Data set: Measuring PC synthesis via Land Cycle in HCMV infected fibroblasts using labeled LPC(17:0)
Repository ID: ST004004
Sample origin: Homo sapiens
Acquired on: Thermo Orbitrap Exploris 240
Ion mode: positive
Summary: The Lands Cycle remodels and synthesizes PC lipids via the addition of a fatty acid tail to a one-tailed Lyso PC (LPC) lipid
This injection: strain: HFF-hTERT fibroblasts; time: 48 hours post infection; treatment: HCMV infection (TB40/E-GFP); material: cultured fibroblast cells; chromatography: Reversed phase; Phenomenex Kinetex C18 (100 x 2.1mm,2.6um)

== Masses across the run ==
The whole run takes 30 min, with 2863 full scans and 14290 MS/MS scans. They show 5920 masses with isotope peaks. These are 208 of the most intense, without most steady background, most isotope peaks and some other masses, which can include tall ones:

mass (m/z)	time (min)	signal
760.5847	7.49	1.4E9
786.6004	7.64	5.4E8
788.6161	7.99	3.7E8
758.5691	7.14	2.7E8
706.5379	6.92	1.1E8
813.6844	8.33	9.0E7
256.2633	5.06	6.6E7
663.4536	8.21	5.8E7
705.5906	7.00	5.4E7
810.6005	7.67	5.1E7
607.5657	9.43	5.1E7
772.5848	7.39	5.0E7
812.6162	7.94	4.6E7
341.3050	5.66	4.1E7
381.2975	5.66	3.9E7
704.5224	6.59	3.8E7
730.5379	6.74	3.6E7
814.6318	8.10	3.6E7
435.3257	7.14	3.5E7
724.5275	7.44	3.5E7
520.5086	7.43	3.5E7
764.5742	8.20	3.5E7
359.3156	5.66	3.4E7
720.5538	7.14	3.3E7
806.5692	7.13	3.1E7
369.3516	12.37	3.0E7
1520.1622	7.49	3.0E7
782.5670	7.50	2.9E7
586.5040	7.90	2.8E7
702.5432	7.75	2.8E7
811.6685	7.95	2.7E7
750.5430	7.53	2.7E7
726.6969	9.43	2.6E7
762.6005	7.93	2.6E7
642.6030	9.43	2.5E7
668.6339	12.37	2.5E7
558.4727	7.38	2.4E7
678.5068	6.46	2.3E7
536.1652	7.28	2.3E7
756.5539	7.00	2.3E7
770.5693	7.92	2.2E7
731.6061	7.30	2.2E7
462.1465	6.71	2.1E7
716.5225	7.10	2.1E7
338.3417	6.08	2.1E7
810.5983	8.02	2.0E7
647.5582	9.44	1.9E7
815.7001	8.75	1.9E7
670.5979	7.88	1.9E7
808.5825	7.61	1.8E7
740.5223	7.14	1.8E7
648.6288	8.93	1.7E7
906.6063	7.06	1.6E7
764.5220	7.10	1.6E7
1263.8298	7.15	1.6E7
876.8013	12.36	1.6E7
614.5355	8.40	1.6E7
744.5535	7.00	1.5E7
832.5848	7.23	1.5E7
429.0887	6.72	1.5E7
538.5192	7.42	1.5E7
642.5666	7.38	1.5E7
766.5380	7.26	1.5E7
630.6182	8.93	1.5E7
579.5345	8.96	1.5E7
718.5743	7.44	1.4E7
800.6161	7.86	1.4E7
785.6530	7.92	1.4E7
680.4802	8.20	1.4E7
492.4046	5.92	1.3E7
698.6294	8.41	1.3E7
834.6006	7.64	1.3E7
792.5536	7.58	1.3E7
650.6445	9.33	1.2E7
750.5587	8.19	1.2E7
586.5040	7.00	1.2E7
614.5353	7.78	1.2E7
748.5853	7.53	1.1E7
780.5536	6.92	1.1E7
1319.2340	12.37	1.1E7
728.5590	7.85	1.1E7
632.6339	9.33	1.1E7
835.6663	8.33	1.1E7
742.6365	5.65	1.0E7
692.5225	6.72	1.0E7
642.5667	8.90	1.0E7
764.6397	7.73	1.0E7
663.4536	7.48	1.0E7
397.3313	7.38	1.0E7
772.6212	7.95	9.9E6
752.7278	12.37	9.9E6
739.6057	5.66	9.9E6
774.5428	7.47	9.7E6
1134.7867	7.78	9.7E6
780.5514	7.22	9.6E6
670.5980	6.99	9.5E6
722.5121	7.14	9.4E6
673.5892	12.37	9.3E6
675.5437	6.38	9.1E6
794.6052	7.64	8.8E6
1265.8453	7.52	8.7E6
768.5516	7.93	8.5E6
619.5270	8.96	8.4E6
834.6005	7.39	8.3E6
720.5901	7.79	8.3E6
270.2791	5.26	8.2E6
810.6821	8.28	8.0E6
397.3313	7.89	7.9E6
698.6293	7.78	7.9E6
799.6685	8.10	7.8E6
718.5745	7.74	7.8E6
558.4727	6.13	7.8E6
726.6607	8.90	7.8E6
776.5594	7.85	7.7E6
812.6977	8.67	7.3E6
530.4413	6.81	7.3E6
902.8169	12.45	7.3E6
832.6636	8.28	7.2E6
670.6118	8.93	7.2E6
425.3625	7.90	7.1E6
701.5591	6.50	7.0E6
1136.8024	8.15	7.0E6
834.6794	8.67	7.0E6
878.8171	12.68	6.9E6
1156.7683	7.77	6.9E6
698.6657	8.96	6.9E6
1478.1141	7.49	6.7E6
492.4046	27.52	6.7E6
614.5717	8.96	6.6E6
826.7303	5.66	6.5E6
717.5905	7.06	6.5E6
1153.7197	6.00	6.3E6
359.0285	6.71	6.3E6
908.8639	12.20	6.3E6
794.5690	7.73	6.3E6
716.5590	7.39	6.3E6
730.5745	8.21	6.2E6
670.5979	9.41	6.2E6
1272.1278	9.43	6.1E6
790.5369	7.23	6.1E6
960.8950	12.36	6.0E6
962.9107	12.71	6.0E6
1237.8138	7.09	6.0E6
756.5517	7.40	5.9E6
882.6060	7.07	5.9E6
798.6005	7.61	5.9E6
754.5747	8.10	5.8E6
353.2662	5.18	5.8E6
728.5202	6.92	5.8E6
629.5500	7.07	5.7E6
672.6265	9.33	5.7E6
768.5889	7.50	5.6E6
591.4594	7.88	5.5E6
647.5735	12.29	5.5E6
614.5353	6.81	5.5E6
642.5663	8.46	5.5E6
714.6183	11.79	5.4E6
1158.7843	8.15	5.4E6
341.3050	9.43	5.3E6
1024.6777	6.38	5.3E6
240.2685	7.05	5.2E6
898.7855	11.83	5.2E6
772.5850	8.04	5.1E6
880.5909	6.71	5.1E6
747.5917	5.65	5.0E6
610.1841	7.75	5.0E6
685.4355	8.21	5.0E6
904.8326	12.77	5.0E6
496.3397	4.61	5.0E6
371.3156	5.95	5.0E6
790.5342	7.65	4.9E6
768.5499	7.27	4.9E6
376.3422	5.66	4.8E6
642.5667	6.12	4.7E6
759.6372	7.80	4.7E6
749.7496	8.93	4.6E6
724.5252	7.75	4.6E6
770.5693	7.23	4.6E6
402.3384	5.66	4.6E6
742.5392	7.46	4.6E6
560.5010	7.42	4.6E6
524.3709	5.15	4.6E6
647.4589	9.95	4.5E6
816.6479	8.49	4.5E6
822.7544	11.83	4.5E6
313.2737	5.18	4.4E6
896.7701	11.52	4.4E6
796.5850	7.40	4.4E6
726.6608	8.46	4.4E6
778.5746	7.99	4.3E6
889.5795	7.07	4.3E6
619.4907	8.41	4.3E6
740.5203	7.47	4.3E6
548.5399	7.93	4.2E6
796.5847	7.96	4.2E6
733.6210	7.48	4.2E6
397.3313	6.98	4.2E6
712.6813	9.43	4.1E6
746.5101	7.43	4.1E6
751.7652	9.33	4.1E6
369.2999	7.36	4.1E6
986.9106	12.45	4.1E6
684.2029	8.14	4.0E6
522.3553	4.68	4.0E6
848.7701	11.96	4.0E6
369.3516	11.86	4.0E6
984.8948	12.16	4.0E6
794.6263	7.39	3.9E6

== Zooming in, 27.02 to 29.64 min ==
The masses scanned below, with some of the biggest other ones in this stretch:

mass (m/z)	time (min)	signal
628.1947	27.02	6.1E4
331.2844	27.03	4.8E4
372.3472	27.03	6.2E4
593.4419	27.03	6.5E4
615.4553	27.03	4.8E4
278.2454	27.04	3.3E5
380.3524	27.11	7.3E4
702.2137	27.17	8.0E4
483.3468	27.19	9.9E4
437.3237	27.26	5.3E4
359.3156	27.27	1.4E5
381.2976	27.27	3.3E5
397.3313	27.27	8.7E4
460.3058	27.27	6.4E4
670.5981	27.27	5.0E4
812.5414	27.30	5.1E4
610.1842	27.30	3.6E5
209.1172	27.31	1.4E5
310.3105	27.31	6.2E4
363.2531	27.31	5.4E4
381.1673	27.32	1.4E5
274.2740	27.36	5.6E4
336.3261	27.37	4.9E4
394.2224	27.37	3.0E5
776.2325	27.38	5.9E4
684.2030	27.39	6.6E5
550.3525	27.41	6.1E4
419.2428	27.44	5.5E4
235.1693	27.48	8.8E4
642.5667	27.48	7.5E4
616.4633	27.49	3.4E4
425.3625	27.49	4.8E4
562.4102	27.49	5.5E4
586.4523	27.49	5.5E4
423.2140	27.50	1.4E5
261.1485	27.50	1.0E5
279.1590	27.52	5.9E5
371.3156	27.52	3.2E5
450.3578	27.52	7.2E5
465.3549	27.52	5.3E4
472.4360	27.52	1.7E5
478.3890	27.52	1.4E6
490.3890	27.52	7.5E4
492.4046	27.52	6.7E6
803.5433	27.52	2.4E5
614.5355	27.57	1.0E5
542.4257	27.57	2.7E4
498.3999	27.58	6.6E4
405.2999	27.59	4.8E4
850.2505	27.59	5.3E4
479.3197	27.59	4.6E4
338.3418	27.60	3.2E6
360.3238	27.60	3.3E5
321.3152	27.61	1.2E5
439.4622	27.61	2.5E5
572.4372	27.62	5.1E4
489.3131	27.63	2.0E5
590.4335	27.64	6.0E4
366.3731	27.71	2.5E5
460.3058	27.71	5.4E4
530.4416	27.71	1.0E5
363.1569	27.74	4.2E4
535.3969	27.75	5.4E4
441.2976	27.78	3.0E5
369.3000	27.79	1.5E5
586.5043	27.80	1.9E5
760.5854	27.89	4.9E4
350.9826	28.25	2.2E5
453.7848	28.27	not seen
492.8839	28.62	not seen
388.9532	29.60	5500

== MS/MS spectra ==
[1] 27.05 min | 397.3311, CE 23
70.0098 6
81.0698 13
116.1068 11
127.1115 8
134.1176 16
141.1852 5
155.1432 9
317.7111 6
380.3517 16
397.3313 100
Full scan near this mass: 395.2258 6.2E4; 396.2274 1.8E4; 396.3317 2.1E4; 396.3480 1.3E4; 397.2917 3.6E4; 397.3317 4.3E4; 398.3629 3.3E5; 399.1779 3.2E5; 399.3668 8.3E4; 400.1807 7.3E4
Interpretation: Ion formula C24H45O4+; adduct and structure open. This scan alone may not settle the call.

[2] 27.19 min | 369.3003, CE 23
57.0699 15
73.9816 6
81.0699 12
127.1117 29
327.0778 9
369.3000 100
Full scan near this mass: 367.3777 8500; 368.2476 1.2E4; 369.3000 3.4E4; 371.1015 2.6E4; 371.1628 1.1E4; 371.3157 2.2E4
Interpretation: Ion formula C22H41O4+; adduct and structure open. (p = 0.98).
Fragment ions:
57.0699 C4H9+
81.0699 C6H9+
127.1117 C8H15O+
369.3000 C22H41O4+ precursor

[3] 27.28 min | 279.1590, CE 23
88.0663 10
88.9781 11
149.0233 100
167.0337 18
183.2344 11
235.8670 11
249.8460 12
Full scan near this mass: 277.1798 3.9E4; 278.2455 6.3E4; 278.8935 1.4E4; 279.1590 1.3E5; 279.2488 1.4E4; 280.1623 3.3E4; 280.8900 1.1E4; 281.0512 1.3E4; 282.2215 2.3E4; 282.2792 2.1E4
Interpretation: Ion C16H23O4+, likely [M+H]+ of C16H22O4; structure open. (p = 0.96).
Fragment ions:
149.0233 C8H5O3+
167.0337 C8H7O4+

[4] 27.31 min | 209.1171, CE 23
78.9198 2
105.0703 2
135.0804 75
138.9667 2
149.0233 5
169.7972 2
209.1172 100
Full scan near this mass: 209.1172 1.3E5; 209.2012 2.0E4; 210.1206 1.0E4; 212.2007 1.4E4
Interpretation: Ion formula C12H17O3+; adduct and structure open. (p = 0.97).
Fragment ions:
135.0804 C9H11O+
209.1172 C12H17O3+ precursor

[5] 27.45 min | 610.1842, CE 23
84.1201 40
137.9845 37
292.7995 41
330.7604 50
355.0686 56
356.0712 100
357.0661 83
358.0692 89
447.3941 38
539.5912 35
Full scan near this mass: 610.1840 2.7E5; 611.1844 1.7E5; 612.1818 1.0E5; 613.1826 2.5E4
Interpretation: Reads as siloxane background ion. This scan alone may not settle the call. (p = 0.93)

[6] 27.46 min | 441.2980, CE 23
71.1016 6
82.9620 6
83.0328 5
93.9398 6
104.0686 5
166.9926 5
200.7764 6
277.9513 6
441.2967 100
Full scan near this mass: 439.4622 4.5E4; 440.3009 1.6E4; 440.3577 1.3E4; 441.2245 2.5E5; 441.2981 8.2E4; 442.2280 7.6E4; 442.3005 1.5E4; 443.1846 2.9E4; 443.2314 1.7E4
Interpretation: Ion formula probably C26H42NaO4+. Another ion of the same compound would help confirm this. The spectrum may be mixed.

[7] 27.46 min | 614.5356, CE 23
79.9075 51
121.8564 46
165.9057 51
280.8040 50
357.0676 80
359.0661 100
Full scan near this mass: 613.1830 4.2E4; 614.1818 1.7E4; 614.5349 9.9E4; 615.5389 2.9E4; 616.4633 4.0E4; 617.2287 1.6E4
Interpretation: Ion formula probably C36H72NO6+. This scan alone may not settle the call. Some main peaks are unassigned, so the spectrum may be mixed.

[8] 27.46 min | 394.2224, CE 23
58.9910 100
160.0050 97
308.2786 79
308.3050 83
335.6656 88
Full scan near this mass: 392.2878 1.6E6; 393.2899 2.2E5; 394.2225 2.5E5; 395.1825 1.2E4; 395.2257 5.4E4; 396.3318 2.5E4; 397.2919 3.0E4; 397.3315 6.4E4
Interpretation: Ion formula probably C21H32NO6+. This scan alone may not settle the call.

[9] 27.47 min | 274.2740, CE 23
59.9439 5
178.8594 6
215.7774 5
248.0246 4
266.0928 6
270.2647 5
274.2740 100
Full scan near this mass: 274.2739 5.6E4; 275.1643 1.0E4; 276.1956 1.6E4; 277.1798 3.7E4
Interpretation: Ion formula probably C16H36NO2+.

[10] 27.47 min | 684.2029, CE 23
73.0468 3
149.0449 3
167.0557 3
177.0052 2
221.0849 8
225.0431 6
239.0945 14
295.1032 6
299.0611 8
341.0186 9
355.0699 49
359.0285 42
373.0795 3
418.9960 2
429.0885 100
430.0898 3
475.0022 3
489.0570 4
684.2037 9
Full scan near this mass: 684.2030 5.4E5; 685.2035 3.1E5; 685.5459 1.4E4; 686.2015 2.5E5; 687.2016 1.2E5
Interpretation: Reads as siloxane background ion. (p = 0.95)

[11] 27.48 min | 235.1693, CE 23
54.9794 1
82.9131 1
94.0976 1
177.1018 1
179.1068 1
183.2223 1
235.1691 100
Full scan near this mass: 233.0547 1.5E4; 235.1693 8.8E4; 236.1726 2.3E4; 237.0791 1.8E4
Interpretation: Ion formula C15H23O2+; adduct and structure open. This scan alone may not settle the call.

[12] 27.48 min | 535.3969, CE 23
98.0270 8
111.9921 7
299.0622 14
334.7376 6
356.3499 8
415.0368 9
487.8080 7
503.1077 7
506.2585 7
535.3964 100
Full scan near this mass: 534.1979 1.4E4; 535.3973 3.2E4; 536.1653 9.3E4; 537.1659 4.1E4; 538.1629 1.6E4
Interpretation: Ion formula probably C30H56NaO6+. Another ion of the same compound would help confirm this.

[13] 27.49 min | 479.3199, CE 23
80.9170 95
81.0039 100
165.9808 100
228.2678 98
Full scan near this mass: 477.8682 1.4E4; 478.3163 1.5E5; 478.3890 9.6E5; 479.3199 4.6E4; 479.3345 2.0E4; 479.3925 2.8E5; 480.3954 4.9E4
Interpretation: Ion formula probably C27H44NO6+. The selected precursor is its M+1 isotope peak. The spectrum may be mixed.

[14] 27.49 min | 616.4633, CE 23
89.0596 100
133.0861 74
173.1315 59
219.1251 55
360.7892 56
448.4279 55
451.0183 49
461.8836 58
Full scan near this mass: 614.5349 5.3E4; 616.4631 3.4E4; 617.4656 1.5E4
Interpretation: Ion formula probably C30H66NO11+. (p = 0.63).
Fragment ions:
89.0596 C4H9O2+
133.0861 C6H13O3+
173.1315 C13H17+
219.1251 C13H17NO2+•

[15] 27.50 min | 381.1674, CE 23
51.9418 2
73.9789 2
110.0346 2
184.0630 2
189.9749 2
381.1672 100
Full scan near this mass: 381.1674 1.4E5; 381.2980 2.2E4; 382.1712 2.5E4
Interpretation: Ion formula probably C21H26NaO5+. Another ion of the same compound would help confirm this.

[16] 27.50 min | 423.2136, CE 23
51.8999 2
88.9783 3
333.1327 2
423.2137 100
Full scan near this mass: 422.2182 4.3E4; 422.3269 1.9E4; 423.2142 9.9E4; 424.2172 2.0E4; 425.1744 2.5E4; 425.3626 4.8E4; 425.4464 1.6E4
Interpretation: Ion formula probably C24H32NaO5+. Another ion of the same compound would help confirm this.

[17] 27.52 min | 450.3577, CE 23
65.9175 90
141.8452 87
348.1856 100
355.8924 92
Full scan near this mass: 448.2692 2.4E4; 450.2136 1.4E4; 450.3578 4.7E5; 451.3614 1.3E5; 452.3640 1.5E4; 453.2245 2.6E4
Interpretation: Ion formula probably C27H48NO4+. Some main peaks are unassigned, so the spectrum may be mixed.

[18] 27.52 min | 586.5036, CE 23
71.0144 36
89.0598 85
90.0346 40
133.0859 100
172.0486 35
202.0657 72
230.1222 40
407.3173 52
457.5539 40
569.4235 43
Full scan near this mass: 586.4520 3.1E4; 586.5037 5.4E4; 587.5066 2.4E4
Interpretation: Ion formula C34H68NO6+; adduct and structure open. This scan alone may not settle the call.

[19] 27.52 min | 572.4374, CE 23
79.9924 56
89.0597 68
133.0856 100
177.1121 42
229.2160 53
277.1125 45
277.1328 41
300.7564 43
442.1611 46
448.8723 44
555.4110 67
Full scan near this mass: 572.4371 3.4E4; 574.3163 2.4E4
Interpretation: Ion formula probably C28H62NO10+. (p = 0.63).
Chance of each structure for C28H58O10 [M+NH4]+:
CCCCCCCCCCOCCOCCOCCOCCOCCOCCOCCOCCOCCO 0.20
other 0.80
Fragment ions:
89.0597 C4H9O2+
133.0856 C6H13O3+
177.1121 C8H17O4+
229.2160 C14H29O2+
555.4110 C28H59O10+

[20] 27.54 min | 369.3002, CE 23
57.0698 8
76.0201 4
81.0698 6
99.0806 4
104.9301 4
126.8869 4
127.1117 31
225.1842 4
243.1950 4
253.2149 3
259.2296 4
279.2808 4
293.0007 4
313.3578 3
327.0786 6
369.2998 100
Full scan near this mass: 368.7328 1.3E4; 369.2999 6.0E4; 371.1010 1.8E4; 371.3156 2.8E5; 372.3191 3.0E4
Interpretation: Ion formula probably C22H41O4+. (p = 0.80).
Chance of each structure for C22H40O4 [M+H]+:
(4-octanoyloxycyclohexyl) octanoate, CCCCCCCC(=O)OC1CCC(OC(=O)CCCCCCC)CC1 0.09
[2-(2-methylheptanoyloxy)cyclohexyl] 2-methylheptanoate, CCCCCC(C)C(=O)OC1CCCCC1OC(=O)C(C)CCCCC 0.05
[(1R,2R)-2-octanoyloxycyclohexyl] octanoate, CCCCCCCC(=O)OC1CCCCC1OC(=O)CCCCCCC 0.04
other 0.82
Fragment ions:
57.0698 C4H9+
81.0698 C6H9+
99.0806 C6H11O+
127.1117 C8H15O+
225.1842 C14H25O2+
243.1950 C14H27O3+
369.2998 C22H41O4+ precursor

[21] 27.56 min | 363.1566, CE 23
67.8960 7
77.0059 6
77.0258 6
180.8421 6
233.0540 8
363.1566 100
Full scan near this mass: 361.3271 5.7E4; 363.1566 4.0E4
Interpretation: Ion formula probably C21H24NaO4+. Another ion of the same compound would help confirm this.

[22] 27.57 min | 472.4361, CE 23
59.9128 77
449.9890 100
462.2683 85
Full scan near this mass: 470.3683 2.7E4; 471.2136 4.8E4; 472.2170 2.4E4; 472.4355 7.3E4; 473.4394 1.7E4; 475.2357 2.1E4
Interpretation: Ion formula probably C28H58NO4+. This scan alone may not settle the call.

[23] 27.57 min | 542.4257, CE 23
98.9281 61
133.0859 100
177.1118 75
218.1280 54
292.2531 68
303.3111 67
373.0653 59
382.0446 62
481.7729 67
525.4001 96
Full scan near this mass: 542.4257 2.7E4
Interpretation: Ion formula C27H60NO9+; adduct and structure open. This scan alone may not settle the call.

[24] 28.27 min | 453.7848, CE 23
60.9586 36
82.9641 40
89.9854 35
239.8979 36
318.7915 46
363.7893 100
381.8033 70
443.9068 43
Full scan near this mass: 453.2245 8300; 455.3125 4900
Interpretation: Reads as inorganic or metal-containing ion. (p = 0.65)

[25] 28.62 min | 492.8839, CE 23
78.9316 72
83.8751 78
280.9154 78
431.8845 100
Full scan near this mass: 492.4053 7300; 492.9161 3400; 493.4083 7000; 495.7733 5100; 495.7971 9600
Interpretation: Reads as inorganic or metal-containing ion. (p = 0.65)

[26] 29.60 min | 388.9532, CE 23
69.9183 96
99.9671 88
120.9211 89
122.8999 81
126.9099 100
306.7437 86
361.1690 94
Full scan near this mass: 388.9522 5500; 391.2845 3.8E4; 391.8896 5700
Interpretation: Reads as inorganic or metal-containing ion. (p = 0.65)

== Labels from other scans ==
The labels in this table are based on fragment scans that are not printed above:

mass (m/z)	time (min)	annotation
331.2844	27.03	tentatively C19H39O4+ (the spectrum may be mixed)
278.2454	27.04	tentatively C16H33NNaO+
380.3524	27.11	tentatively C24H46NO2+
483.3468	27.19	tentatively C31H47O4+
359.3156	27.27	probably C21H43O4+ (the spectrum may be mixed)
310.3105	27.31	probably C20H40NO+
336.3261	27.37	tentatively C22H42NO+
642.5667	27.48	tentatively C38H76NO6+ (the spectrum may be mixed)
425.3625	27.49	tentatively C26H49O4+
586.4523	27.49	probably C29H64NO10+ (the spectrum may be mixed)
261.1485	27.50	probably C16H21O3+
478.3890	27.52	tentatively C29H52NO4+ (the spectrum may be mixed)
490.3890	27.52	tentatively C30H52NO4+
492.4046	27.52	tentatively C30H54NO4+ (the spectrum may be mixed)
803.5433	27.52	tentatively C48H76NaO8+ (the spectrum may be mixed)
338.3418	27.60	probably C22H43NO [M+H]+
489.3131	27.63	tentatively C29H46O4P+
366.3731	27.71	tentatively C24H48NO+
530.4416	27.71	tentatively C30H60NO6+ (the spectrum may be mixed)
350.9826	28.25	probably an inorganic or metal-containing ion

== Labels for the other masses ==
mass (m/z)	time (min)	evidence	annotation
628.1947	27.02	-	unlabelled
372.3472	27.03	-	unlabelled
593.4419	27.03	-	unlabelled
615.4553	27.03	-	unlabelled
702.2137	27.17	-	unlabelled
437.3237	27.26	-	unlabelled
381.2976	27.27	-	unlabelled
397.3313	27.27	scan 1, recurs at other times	probably C24H45O4+ (perhaps background, or a peak's tail)
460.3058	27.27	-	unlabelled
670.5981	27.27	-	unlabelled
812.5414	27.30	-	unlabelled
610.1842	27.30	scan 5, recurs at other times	probably a siloxane background ion (perhaps background, or a peak's tail)
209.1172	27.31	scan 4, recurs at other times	C12H17O3+ (perhaps background, or a peak's tail)
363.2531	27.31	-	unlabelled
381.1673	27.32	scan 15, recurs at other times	tentatively C21H26NaO5+ (perhaps background, or a peak's tail)
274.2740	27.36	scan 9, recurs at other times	tentatively C16H36NO2+ (perhaps background, or a peak's tail)
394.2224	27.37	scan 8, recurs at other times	tentatively C21H32NO6+ (perhaps background, or a peak's tail)
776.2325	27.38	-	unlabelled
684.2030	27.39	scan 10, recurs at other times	probably a siloxane background ion (perhaps background, or a peak's tail)
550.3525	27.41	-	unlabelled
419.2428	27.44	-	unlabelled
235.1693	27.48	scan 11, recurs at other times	probably C15H23O2+ (perhaps background, or a peak's tail)
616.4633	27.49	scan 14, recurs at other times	tentatively C30H66NO11+ (perhaps background, or a peak's tail)
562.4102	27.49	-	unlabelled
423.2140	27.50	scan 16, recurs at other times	tentatively C24H32NaO5+ (perhaps background, or a peak's tail)
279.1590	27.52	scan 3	probably C16H22O4 [M+H]+
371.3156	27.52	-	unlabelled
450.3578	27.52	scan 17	tentatively C27H48NO4+ (the spectrum may be mixed)
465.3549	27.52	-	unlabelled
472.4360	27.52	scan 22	tentatively C28H58NO4+
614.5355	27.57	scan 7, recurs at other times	tentatively C36H72NO6+ (the spectrum may be mixed) (perhaps background, or a peak's tail)
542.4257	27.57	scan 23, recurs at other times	probably C27H60NO9+ (perhaps background, or a peak's tail)
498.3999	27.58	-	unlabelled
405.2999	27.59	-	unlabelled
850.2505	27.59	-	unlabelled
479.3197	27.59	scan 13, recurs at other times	perhaps an isotope peak of C27H44NO6+ (perhaps background, or a peak's tail)
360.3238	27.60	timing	probably [M+Na]+ of the molecule that gives 338.3418 (C22H43NO)
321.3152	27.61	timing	probably [M+H-NH3]+ of the molecule that gives 338.3418 (C22H43NO)
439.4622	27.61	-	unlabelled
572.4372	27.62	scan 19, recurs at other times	tentatively C28H62NO10+ (perhaps background, or a peak's tail)
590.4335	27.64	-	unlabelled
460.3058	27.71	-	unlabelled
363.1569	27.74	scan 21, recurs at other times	tentatively C21H24NaO4+ (perhaps background, or a peak's tail)
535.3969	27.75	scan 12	tentatively C30H56NaO6+
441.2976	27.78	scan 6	tentatively C26H42NaO4+ (the spectrum may be mixed)
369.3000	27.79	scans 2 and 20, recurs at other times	C22H41O4+ (perhaps background, or a peak's tail)
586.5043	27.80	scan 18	probably C34H68NO6+
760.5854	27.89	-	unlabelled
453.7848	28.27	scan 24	probably an inorganic or metal-containing ion (not in the survey scan, so doubtful)
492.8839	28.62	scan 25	probably an inorganic or metal-containing ion (not in the survey scan, so doubtful)
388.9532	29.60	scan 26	probably an inorganic or metal-containing ion

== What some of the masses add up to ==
- At 27.60 min, 3 masses probably come from one molecule, C22H43NO: 338.3418 [M+H]+, 360.3238 [M+Na]+ and 321.3152 [M+H-NH3]+.